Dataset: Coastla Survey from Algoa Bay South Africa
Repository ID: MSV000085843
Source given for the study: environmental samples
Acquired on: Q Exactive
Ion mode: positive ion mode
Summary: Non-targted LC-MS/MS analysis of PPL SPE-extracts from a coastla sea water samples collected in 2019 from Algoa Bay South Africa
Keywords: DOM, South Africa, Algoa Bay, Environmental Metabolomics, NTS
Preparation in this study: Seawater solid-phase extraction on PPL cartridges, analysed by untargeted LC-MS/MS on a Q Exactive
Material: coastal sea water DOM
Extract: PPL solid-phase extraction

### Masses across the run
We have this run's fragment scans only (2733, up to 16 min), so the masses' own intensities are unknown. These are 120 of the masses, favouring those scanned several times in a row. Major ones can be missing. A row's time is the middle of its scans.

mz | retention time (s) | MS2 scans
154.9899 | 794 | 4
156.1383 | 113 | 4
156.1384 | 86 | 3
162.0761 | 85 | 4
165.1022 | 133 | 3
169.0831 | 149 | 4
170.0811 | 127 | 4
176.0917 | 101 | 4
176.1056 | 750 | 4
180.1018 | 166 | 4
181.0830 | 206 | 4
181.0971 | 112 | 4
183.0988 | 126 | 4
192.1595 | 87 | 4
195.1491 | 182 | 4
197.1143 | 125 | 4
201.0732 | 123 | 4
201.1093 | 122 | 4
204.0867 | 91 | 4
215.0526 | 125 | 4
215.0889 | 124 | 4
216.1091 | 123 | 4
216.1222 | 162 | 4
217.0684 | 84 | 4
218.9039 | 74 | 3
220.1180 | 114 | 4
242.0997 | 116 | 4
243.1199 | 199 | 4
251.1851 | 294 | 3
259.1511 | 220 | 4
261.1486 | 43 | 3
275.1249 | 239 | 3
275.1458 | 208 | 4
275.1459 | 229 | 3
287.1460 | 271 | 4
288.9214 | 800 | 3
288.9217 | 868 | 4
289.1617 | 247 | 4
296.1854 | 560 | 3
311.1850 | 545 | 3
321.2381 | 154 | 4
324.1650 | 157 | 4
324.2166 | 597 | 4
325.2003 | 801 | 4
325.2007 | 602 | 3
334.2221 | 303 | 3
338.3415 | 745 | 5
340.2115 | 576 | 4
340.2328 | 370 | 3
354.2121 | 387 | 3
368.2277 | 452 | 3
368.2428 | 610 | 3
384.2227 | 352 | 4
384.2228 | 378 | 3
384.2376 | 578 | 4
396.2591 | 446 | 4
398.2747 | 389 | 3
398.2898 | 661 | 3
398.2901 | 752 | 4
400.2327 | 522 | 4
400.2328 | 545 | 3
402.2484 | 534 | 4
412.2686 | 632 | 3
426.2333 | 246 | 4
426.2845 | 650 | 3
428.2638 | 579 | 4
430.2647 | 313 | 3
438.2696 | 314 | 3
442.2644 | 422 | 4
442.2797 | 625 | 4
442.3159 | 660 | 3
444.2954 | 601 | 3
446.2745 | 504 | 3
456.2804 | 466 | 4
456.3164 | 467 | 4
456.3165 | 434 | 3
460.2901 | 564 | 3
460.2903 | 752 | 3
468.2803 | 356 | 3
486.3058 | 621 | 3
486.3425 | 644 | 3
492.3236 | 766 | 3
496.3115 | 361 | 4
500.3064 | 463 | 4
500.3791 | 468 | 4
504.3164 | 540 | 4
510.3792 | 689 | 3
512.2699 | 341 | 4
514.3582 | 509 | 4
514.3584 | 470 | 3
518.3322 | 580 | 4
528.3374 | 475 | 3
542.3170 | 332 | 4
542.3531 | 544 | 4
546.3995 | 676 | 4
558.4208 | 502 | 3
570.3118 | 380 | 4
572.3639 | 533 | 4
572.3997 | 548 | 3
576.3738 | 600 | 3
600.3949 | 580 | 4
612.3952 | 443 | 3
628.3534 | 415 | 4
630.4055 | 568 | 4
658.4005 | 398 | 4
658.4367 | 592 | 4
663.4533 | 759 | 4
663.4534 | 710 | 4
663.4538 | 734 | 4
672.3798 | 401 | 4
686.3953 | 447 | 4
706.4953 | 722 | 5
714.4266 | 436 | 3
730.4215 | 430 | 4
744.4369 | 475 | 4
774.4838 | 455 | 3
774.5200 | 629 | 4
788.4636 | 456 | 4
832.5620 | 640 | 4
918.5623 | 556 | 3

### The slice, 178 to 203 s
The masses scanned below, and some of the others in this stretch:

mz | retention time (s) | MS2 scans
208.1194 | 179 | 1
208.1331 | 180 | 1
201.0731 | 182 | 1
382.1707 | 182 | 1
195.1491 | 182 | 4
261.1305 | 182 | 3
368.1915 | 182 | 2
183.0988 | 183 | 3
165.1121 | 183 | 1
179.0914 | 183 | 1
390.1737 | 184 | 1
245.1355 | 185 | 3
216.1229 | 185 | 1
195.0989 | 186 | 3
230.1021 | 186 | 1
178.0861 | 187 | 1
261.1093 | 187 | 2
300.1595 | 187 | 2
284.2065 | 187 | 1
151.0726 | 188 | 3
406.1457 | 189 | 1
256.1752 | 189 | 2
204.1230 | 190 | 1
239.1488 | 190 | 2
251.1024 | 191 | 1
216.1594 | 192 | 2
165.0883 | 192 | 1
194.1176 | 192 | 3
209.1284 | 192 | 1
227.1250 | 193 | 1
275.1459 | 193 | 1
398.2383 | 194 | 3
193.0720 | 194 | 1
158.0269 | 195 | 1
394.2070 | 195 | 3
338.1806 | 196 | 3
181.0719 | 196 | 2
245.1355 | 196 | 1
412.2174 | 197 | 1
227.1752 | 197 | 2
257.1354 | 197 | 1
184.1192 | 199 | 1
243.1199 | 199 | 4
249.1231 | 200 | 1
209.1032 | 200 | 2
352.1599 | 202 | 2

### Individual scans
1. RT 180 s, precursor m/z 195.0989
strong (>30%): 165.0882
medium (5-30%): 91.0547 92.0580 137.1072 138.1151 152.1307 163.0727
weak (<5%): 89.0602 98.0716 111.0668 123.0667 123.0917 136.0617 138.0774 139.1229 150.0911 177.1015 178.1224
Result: Precursor loses CH2O to 165.0882. By mass alone: 137.1072 C8H13N2+. Formula candidates: C7H11N6O+ 0.12. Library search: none.

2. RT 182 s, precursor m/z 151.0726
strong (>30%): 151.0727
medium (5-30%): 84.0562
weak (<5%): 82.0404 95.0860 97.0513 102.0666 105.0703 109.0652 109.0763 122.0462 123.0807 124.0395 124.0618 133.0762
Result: Precursor loses HCN to 124.0618. By mass alone: 97.0513 C3H5N4+, 95.0860 C7H11+. No formula scored well. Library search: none.

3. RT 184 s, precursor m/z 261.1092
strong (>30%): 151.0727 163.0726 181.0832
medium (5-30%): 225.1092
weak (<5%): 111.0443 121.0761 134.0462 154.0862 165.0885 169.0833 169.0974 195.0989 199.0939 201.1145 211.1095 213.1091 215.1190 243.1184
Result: No formula scored well. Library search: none.

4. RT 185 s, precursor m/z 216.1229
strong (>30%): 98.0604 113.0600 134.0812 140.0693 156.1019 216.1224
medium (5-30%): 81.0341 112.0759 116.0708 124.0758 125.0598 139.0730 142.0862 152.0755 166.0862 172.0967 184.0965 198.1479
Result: C10H18NO4+; most likely C10H17NO4 as [M+H]+. No structure assigned. (p = 0.86).
Peak assignments:
  216.1224 precursor
  184.0965 C9H14NO3+ (CH4O lost)
  172.0967 C8H14NO3+ (C2H4O lost)
  166.0862 C9H12NO2+
  156.1019 C8H14NO2+ (C2H4O2 lost)
  142.0862 C7H12NO2+ (C3H6O2 lost)
  134.0812 C5H12NO3+ (C5H6O lost)
  125.0598 C7H9O2+ (C3H9NO2 lost)
  124.0758 C7H10NO+ (C3H8O3 lost)
  116.0708 C5H10NO2+
  113.0600 C6H9O2+
  112.0759 C6H10NO+
  98.0604 C5H8NO+
  81.0341 C5H5O+

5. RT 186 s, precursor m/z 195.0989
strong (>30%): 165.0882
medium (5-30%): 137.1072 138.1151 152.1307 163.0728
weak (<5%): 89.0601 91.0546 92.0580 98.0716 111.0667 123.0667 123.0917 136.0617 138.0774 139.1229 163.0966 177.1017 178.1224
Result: Precursor loses CH2O to 165.0882. By mass alone: 137.1072 C8H13N2+. Formula candidates: C7H11N6O+ 0.35. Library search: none.

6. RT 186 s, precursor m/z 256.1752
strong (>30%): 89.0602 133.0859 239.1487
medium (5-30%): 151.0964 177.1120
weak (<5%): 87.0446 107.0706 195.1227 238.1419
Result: pentaethylene glycol, OCCOCCOCCOCCOCCO; C10H22O6, [M+NH4]+. No standard was run. (p = 0.91). Class: Organooxygen compounds.
Structure candidates for C10H22O6 [M+NH4]+, most likely first:
  pentaethylene glycol, OCCOCCOCCOCCOCCO: 0.91
  something else: 0.09
Peak assignments:
  239.1487 C10H23O6+ (NH3 lost)
  195.1227 C8H19O5+ (*OCCOCCOCCOCCO)
  177.1120 C8H17O4+ (*CCOCCOCCOCCO)
  151.0964 C6H15O4+ (*OCCOCCOCCO)
  133.0859 C6H13O3+ (*CCOCCOCCO)
  89.0602 C4H9O2+ (*CCOCCO)

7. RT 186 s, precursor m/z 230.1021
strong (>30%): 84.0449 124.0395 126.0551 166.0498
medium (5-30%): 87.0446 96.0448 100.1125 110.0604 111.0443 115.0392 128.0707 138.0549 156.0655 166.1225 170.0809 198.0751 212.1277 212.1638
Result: C10H16NO5+; most likely C10H15NO5 as [M+H]+. No structure assigned. (p = 0.85).
Peak assignments:
  170.0809 C8H12NO3+ (C2H4O2 lost)
  166.0498 C8H8NO3+
  156.0655 C7H10NO3+ (C3H6O2 lost)
  138.0549 C7H8NO2+ (C3H8O3 lost)
  128.0707 C6H10NO2+
  126.0551 C6H8NO2+
  124.0395 C6H6NO2+
  115.0392 C5H7O3+
  111.0443 C6H7O2+
  110.0604 C6H8NO+
  100.1125 C6H14N+
  96.0448 C5H6NO+
  87.0446 C4H7O2+
  84.0449 C4H6NO+

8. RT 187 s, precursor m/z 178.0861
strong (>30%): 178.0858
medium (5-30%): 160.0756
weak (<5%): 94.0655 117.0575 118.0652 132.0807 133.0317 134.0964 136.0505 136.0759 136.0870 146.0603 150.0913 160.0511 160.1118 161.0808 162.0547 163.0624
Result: Composition C10H12NO2+; not identified further. (p = 1.00).
Peak assignments:
  178.0858 precursor
  163.0624 C9H9NO2+•
  162.0547 C9H8NO2+ (CH4 lost)
  160.0756 C10H10NO+ (H2O lost)
  160.0511 C10H8O2+•
  150.0913 C9H12NO+ (CO lost)
  146.0603 C9H8NO+ (CH4O lost)
  136.0759 C8H10NO+ (C2H2O lost)
  134.0964 C9H12N+ (CO2 lost)
  132.0807 C9H10N+ (CH2O2 lost)
  118.0652 C8H8N+ (C2H4O2 lost)
  117.0575 C8H7N+•
  94.0655 C6H8N+ (C4H4O2 lost)

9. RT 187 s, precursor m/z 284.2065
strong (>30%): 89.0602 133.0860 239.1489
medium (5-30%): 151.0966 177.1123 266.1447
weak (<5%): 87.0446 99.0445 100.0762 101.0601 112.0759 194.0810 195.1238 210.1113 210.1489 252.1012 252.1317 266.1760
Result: Tentatively 3,6,9,12,15-Pentaoxaheptadecan-1-ol, CCOCCOCCOCCOCCOCCO (C12H26O6, [M+NH4]+). (p = 0.53). Class: Organooxygen compounds.
Structure candidates for C12H26O6 [M+NH4]+, most likely first:
  3,6,9,12,15-Pentaoxaheptadecan-1-ol, CCOCCOCCOCCOCCOCCO: 0.53
  something else: 0.47
Peak assignments:
  239.1489 C10H23O6+ (C2H7N lost)
  151.0966 C6H15O4+
  133.0860 C6H13O3+
  89.0602 C4H9O2+

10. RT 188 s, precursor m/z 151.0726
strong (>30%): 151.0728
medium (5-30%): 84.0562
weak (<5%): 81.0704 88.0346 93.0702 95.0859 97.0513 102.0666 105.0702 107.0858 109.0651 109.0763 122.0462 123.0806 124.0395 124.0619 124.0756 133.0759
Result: Ion formula probably C5H7N6+. Possibly formed in the source. (p = 0.61).
Peak assignments:
  151.0728 precursor
  84.0562 C3H6N3+ (C2HN3 lost)

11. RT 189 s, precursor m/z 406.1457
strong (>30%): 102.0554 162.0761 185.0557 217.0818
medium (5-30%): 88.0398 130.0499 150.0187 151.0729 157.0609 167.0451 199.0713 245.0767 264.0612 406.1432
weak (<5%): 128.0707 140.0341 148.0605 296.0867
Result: C15H24N3O10+; most likely C15H23N3O10 as [M+H]+. No structure assigned. (p = 1.00). Class: Polypeptides.
Peak assignments:
  406.1432 precursor
  245.0767 C9H13N2O6+
  217.0818 C8H13N2O5+
  199.0713 C8H11N2O4+
  185.0557 C7H9N2O4+
  167.0451 C7H7N2O3+
  162.0761 C6H12NO4+
  157.0609 C6H9N2O3+
  150.0187 C7H4NO3+
  130.0499 C5H8NO3+
  102.0554 C4H8NO2+
  88.0398 C3H6NO2+

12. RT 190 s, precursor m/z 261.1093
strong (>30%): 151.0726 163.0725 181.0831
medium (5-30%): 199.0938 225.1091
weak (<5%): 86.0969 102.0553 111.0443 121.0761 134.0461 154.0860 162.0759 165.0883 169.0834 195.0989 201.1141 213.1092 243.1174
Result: Ion formula probably C13H18NaO4+. This ion alone may not settle the call. (p = 0.83).
Peak assignments:
  195.0989 C9H16NaO3+ (C4H2O lost)
  181.0831 C8H14NaO3+ (C5H4O lost)
  163.0725 C8H12NaO2+ (C5H6O2 lost)
  151.0726 C7H12NaO2+

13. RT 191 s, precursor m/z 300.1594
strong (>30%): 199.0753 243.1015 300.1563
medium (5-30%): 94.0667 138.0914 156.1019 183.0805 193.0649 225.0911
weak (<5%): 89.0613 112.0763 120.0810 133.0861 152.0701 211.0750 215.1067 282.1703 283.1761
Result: Formula candidates: C18H22NO3+ 0.75. Top candidate: [M+H]+ of C18H21NO3. If C18H22NO3+: assigned product ions: 243.1015 C15H15O3+, 225.0911 C15H13O2+, 215.1067 C14H15O2+, 211.0750 C14H11O2+, 199.0753 C13H11O2+, 183.0805 C13H11O+, 156.1019 C8H14NO2+, 152.0701 C8H10NO2+, 138.0914 C8H12NO+, 120.0810 C8H10N+, 112.0763 C6H10NO+. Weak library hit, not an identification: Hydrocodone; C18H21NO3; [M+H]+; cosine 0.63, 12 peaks.

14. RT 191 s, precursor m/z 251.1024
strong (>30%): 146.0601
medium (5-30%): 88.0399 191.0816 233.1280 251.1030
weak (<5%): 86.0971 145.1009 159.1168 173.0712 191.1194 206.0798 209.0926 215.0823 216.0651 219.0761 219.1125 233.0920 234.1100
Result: C12H15N2O4+; most likely C12H14N2O4 as [M+H]+. No structure assigned. (p = 0.78).
Structure candidates for C12H14N2O4 [M+H]+, most likely first:
  COC(=O)C(N)CC1(O)C(=O)Nc2ccccc21 (in silico): 0.10
  something else: 0.90
Peak assignments:
  251.1030 precursor
  233.0920 C12H13N2O3+ (H2O lost)
  191.0816 C10H11N2O2+ (C2H4O2 lost)
  146.0601 C9H8NO+
  88.0399 C3H6NO2+

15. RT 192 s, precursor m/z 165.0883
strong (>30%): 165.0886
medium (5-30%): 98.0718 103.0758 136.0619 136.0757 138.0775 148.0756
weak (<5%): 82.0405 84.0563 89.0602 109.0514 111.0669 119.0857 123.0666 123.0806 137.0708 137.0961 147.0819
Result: Composition C6H9N6+; not identified further. This scan alone may not settle the call.

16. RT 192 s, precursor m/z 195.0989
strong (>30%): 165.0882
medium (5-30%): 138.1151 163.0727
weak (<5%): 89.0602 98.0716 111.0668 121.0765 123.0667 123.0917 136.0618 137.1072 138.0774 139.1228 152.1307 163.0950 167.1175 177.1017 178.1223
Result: Precursor loses CH2O to 165.0882, CH4O to 163.0727. No formula scored well. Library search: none.

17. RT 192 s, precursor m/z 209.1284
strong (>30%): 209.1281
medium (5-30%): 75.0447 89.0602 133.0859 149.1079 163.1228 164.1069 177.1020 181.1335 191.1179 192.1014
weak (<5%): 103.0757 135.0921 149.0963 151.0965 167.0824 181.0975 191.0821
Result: Composition C11H17N2O2+; not identified further. (p = 0.98).
Peak assignments:
  209.1281 precursor
  192.1014 C11H14NO2+ (NH3 lost)
  191.1179 C11H15N2O+ (H2O lost)
  181.1335 C10H17N2O+ (CO lost)
  181.0975 C9H13N2O2+ (C2H4 lost)
  177.1020 C10H13N2O+ (CH4O lost)
  167.0824 C8H11N2O2+ (C3H6 lost)
  164.1069 C10H14NO+ (CH3NO lost)
  163.1228 C10H15N2+ (CH2O2 lost)
  149.1079 C9H13N2+ (C2H4O2 lost)
  149.0963 C10H13O+ (CH4N2O lost)
  103.0757 C5H11O2+
  75.0447 C3H7O2+

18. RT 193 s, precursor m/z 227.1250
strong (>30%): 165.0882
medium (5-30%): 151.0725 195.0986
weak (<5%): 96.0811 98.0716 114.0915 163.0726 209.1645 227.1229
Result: Ion formula probably C8H15N6O2+. This ion alone may not settle the call. (p = 0.67).
Peak assignments:
  227.1229 precursor
  195.0986 C7H11N6O+ (CH4O lost)
  165.0882 C6H9N6+ (C2H6O2 lost)
  163.0726 C6H7N6+

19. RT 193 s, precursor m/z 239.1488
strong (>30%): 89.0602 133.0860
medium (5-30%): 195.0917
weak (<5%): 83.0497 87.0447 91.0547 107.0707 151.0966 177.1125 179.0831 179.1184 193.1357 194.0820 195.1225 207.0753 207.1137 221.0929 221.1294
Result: Comes out with scan 6, and the two masses fit one molecule, C10H22O6, as [M+NH4]+ there and [M+H]+ here. [M+H]+ of C10H22O6, probably pentaethylene glycol, OCCOCCOCCOCCOCCO. (p = 0.83). Class: Organooxygen compounds.
Structure candidates for C10H22O6 [M+H]+, most likely first:
  pentaethylene glycol, OCCOCCOCCOCCOCCO: 0.83
  something else: 0.17
Peak assignments:
  133.0860 C6H13O3+ (*CCOCCOCCO)
  89.0602 C4H9O2+ (*CCOCCO)

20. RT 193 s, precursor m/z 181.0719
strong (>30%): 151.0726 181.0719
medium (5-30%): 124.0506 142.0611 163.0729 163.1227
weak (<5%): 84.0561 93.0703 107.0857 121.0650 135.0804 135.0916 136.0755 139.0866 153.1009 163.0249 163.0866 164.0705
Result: C7H9N4O2+; most likely C7H8N4O2 as [M+H]+. No structure assigned.

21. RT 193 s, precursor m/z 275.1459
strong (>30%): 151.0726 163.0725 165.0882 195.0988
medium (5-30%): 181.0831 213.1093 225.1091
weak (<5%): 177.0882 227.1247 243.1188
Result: Ion formula probably C9H19N6O4+. (p = 0.61).
Structure candidates for C9H18N6O4 [M+H]+, most likely first:
  COCN(CO)c1nc(N)nc(N(CO)COC)n1 (in silico): 0.09
  COCN(COC)c1nc(N)nc(N(CO)CO)n1: 0.07
  COCNc1nc(NCOC)nc(N(CO)CO)n1: 0.04
  something else: 0.80
Peak assignments:
  227.1247 C8H15N6O2+ (CH4O2 lost)
  225.1091 C8H13N6O2+
  213.1093 C7H13N6O2+ (C2H6O2 lost)
  195.0988 C7H11N6O+
  181.0831 C6H9N6O+
  165.0882 C6H9N6+
  163.0725 C6H7N6+

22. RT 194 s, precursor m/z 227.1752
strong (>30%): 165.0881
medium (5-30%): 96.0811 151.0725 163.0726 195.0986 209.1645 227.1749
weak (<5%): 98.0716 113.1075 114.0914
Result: Ion formula probably C12H23N2O2+. This scan alone may not settle the call. Some main peaks are unassigned, so the spectrum may be mixed.

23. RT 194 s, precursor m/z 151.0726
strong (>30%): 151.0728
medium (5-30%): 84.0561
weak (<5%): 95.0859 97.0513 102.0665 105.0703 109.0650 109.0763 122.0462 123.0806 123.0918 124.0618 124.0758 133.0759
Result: Precursor loses HCN to 124.0618. By mass alone: 109.0650 C7H9O+, 97.0513 C3H5N4+. No formula scored well. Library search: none.

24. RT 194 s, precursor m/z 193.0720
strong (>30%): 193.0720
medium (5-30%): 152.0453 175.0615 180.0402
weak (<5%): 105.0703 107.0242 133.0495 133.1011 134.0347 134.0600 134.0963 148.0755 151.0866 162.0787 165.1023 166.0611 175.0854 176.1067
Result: Composition C8H9N4O2+; not identified further. (p = 0.99).
Peak assignments:
  193.0720 precursor
  175.0615 C8H7N4O+ (H2O lost)
  166.0611 C7H8N3O2+ (HCN lost)
  152.0453 C6H6N3O2+ (C2H3N lost)
  134.0347 C6H4N3O+ (C2H5NO lost)
  107.0242 C5H3N2O+ (C3H6N2O lost)

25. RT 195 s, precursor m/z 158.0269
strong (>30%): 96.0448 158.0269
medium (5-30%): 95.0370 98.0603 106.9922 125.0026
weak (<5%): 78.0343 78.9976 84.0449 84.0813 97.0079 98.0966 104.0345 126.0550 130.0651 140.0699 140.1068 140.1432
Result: C6H8NO2S+; most likely C6H7NO2S as [M+H]+. No structure assigned. (p = 0.86).
Structure candidates for C6H7NO2S [M+H]+, most likely first:
  2-methylsulfonylpyridine, CS(=O)(=O)c1ccccn1: 0.48
  something else: 0.52
Peak assignments:
  158.0269 precursor
  126.0550 C6H8NO2+ (S lost)
  98.0603 C5H8NO+ (COS lost)
  96.0448 C5H6NO+ (CH2OS lost)
  95.0370 C5H5NO+•

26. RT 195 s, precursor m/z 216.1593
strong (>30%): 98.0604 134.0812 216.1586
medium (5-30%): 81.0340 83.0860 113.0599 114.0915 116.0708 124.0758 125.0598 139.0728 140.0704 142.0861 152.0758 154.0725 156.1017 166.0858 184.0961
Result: C11H22NO3+; most likely C11H21NO3 as [M+H]+. No structure assigned. (p = 0.98).
Peak assignments:
  216.1586 precursor
  156.1017 C8H14NO2+ (C3H8O lost)
  142.0861 C7H12NO2+ (C4H10O lost)
  134.0812 C5H12NO3+ (C6H10 lost)
  116.0708 C5H10NO2+
  114.0915 C6H12NO+
  113.0599 C6H9O2+
  98.0604 C5H8NO+
  83.0860 C6H11+
  81.0340 C5H5O+

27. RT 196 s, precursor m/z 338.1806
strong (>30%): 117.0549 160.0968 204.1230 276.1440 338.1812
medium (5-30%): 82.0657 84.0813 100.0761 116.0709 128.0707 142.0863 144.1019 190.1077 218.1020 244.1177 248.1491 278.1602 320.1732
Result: C14H28NO8+; most likely C14H27NO8 as [M+H]+. No structure assigned. (p = 0.88). Class: Carboxylic acids and derivatives.
Peak assignments:
  338.1812 precursor
  278.1602 C12H24NO6+ (C2H4O2 lost)
  276.1440 C12H22NO6+ (C2H6O2 lost)
  248.1491 C11H22NO5+ (C3H6O3 lost)
  244.1177 C11H18NO5+
  218.1020 C9H16NO5+
  204.1230 C9H18NO4+
  190.1077 C8H16NO4+
  160.0968 C7H14NO3+
  144.1019 C7H14NO2+
  142.0863 C7H12NO2+
  128.0707 C6H10NO2+
  117.0549 C5H9O3+
  116.0709 C5H10NO2+
  100.0761 C5H10NO+
  84.0813 C5H10N+
  82.0657 C5H8N+

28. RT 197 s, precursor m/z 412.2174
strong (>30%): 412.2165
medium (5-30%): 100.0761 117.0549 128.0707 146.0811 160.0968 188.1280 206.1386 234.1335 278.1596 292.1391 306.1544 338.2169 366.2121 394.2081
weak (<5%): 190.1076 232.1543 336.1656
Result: C17H34NO10+; most likely C17H33NO10 as [M+H]+. No structure assigned. (p = 0.96).
Peak assignments:
  412.2165 precursor
  394.2081 C17H32NO9+ (H2O lost)
  366.2121 C16H32NO8+ (CH2O2 lost)
  338.2169 C15H32NO7+ (C2H2O3 lost)
  336.1656 C14H26NO8+ (C3H8O2 lost)
  306.1544 C13H24NO7+
  292.1391 C12H22NO7+
  278.1596 C12H24NO6+
  234.1335 C10H20NO5+
  232.1543 C11H22NO4+
  206.1386 C9H20NO4+
  190.1076 C8H16NO4+
  188.1280 C9H18NO3+
  160.0968 C7H14NO3+
  146.0811 C6H12NO3+
  128.0707 C6H10NO2+
  117.0549 C5H9O3+
  100.0761 C5H10NO+

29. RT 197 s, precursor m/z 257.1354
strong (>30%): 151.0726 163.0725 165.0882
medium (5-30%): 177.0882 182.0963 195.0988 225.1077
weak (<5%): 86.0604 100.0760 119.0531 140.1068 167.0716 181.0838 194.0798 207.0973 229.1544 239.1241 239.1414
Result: No formula scored well. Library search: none.

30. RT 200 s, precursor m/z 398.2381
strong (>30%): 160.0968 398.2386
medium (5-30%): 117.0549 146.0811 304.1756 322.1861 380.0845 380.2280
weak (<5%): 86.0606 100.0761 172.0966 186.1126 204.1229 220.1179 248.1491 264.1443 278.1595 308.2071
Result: Ion formula probably C17H36NO9+. (p = 0.88). Class: Carboxylic acids and derivatives.
Peak assignments:
  398.2386 precursor
  380.2280 C17H34NO8+ (H2O lost)
  322.1861 C14H28NO7+ (C3H8O2 lost)
  308.2071 C14H30NO6+ (C3H6O3 lost)
  304.1756 C14H26NO6+
  278.1595 C12H24NO6+
  264.1443 C11H22NO6+
  248.1491 C11H22NO5+
  220.1179 C9H18NO5+
  204.1229 C9H18NO4+
  186.1126 C9H16NO3+
  172.0966 C8H14NO3+
  160.0968 C7H14NO3+
  146.0811 C6H12NO3+
  117.0549 C5H9O3+
  100.0761 C5H10NO+
  86.0606 C4H8NO+

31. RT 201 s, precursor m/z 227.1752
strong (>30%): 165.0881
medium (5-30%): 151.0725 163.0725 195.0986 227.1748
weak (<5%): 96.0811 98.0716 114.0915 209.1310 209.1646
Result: Ion formula probably C12H23N2O2+. This scan alone may not settle the call. Some main peaks are unassigned, so the spectrum may be mixed.

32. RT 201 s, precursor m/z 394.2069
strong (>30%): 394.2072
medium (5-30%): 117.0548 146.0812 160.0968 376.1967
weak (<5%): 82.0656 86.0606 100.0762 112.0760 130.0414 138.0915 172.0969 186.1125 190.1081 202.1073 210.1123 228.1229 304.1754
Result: Appears at about the same time as scan 28, and together they fit one molecule, C17H33NO10, as [M+H]+ there and [M+H-H2O]+ here. So this ion is probably C17H32NO9+.
Peak assignments:
  394.2072 precursor
  376.1967 C17H30NO8+ (H2O lost)
  304.1754 C14H26NO6+ (C3H6O3 lost)
  228.1229 C11H18NO4+
  210.1123 C11H16NO3+
  202.1073 C9H16NO4+
  186.1125 C9H16NO3+
  172.0969 C8H14NO3+
  160.0968 C7H14NO3+
  146.0812 C6H12NO3+
  138.0915 C8H12NO+
  117.0548 C5H9O3+
  112.0760 C6H10NO+
  86.0606 C4H8NO+

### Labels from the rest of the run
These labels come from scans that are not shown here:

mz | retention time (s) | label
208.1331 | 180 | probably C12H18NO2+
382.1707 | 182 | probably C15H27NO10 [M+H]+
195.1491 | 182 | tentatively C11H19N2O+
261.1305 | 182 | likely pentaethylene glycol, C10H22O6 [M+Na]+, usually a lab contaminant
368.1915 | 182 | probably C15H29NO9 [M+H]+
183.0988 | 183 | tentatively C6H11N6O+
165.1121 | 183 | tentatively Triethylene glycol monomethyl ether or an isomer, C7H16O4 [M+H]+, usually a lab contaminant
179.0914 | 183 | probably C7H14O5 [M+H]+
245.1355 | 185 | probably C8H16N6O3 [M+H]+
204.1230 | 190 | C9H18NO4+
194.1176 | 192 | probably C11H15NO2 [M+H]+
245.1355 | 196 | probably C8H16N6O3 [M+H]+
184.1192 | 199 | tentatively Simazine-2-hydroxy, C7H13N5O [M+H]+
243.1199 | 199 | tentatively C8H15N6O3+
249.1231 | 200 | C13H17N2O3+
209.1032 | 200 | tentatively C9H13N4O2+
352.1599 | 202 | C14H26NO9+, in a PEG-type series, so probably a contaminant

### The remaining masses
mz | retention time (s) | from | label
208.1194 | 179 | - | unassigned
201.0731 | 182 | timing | probably [M+Na]+ of the molecule that gives 179.0914 (C7H14O5)
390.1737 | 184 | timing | probably [M+Na]+ of the molecule that gives 368.1915 (C15H29NO9)
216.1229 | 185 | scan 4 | probably C10H17NO4 [M+H]+
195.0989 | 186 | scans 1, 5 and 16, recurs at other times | unassigned (perhaps background, or a peak's tail)
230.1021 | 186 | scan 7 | probably C10H15NO5 [M+H]+
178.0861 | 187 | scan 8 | C10H12NO2+
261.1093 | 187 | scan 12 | tentatively C13H18NaO4+
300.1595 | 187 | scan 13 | unassigned
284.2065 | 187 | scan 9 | tentatively 3,6,9,12,15-Pentaoxaheptadecan-1-ol, C12H26O6 [M+NH4]+, usually a lab contaminant
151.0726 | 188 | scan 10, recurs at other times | tentatively C5H7N6+ (perhaps background, or a peak's tail)
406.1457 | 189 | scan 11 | probably C15H23N3O10 [M+H]+
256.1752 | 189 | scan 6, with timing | probably [M+NH4]+ of the molecule that gives 239.1488 (likely pentaethylene glycol), usually a lab contaminant
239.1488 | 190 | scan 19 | likely pentaethylene glycol, C10H22O6 [M+H]+, usually a lab contaminant
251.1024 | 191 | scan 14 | probably C12H14N2O4 [M+H]+
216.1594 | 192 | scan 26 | probably C11H21NO3 [M+H]+
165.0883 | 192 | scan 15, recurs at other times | probably C6H9N6+ (perhaps background, or a peak's tail)
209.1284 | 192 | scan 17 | C11H17N2O2+
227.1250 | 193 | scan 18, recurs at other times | tentatively C8H15N6O2+ (perhaps background, or a peak's tail)
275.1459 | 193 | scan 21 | tentatively C9H19N6O4+
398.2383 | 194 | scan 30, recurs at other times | tentatively C17H36NO9+ (perhaps background, or a peak's tail)
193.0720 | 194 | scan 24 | C8H9N4O2+
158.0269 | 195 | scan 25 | probably C6H7NO2S [M+H]+
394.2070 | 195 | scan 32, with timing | probably [M+H-H2O]+ of the molecule that gives 412.2174 (C17H33NO10)
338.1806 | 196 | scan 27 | probably C14H27NO8 [M+H]+
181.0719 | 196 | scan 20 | probably C7H8N4O2 [M+H]+
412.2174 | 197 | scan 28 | probably C17H33NO10 [M+H]+
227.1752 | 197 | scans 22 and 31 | tentatively C12H23N2O2+ (the spectrum may be mixed)
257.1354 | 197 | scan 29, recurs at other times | unassigned (perhaps background, or a peak's tail)

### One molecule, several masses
- At 182 s, 2 masses probably come from one molecule, C15H29NO9: 368.1915 [M+H]+ and 390.1737 [M+Na]+.
- At 183 s, 2 masses probably come from one molecule, C7H14O5: 179.0914 [M+H]+ and 201.0731 [M+Na]+.
- At 190 s, 2 masses probably come from one molecule, likely pentaethylene glycol (C10H22O6), usually a lab contaminant: 239.1488 [M+H]+ and 256.1752 [M+NH4]+.
- At 197 s, 2 masses probably come from one molecule, C17H33NO10: 412.2174 [M+H]+ and 394.2070 [M+H-H2O]+.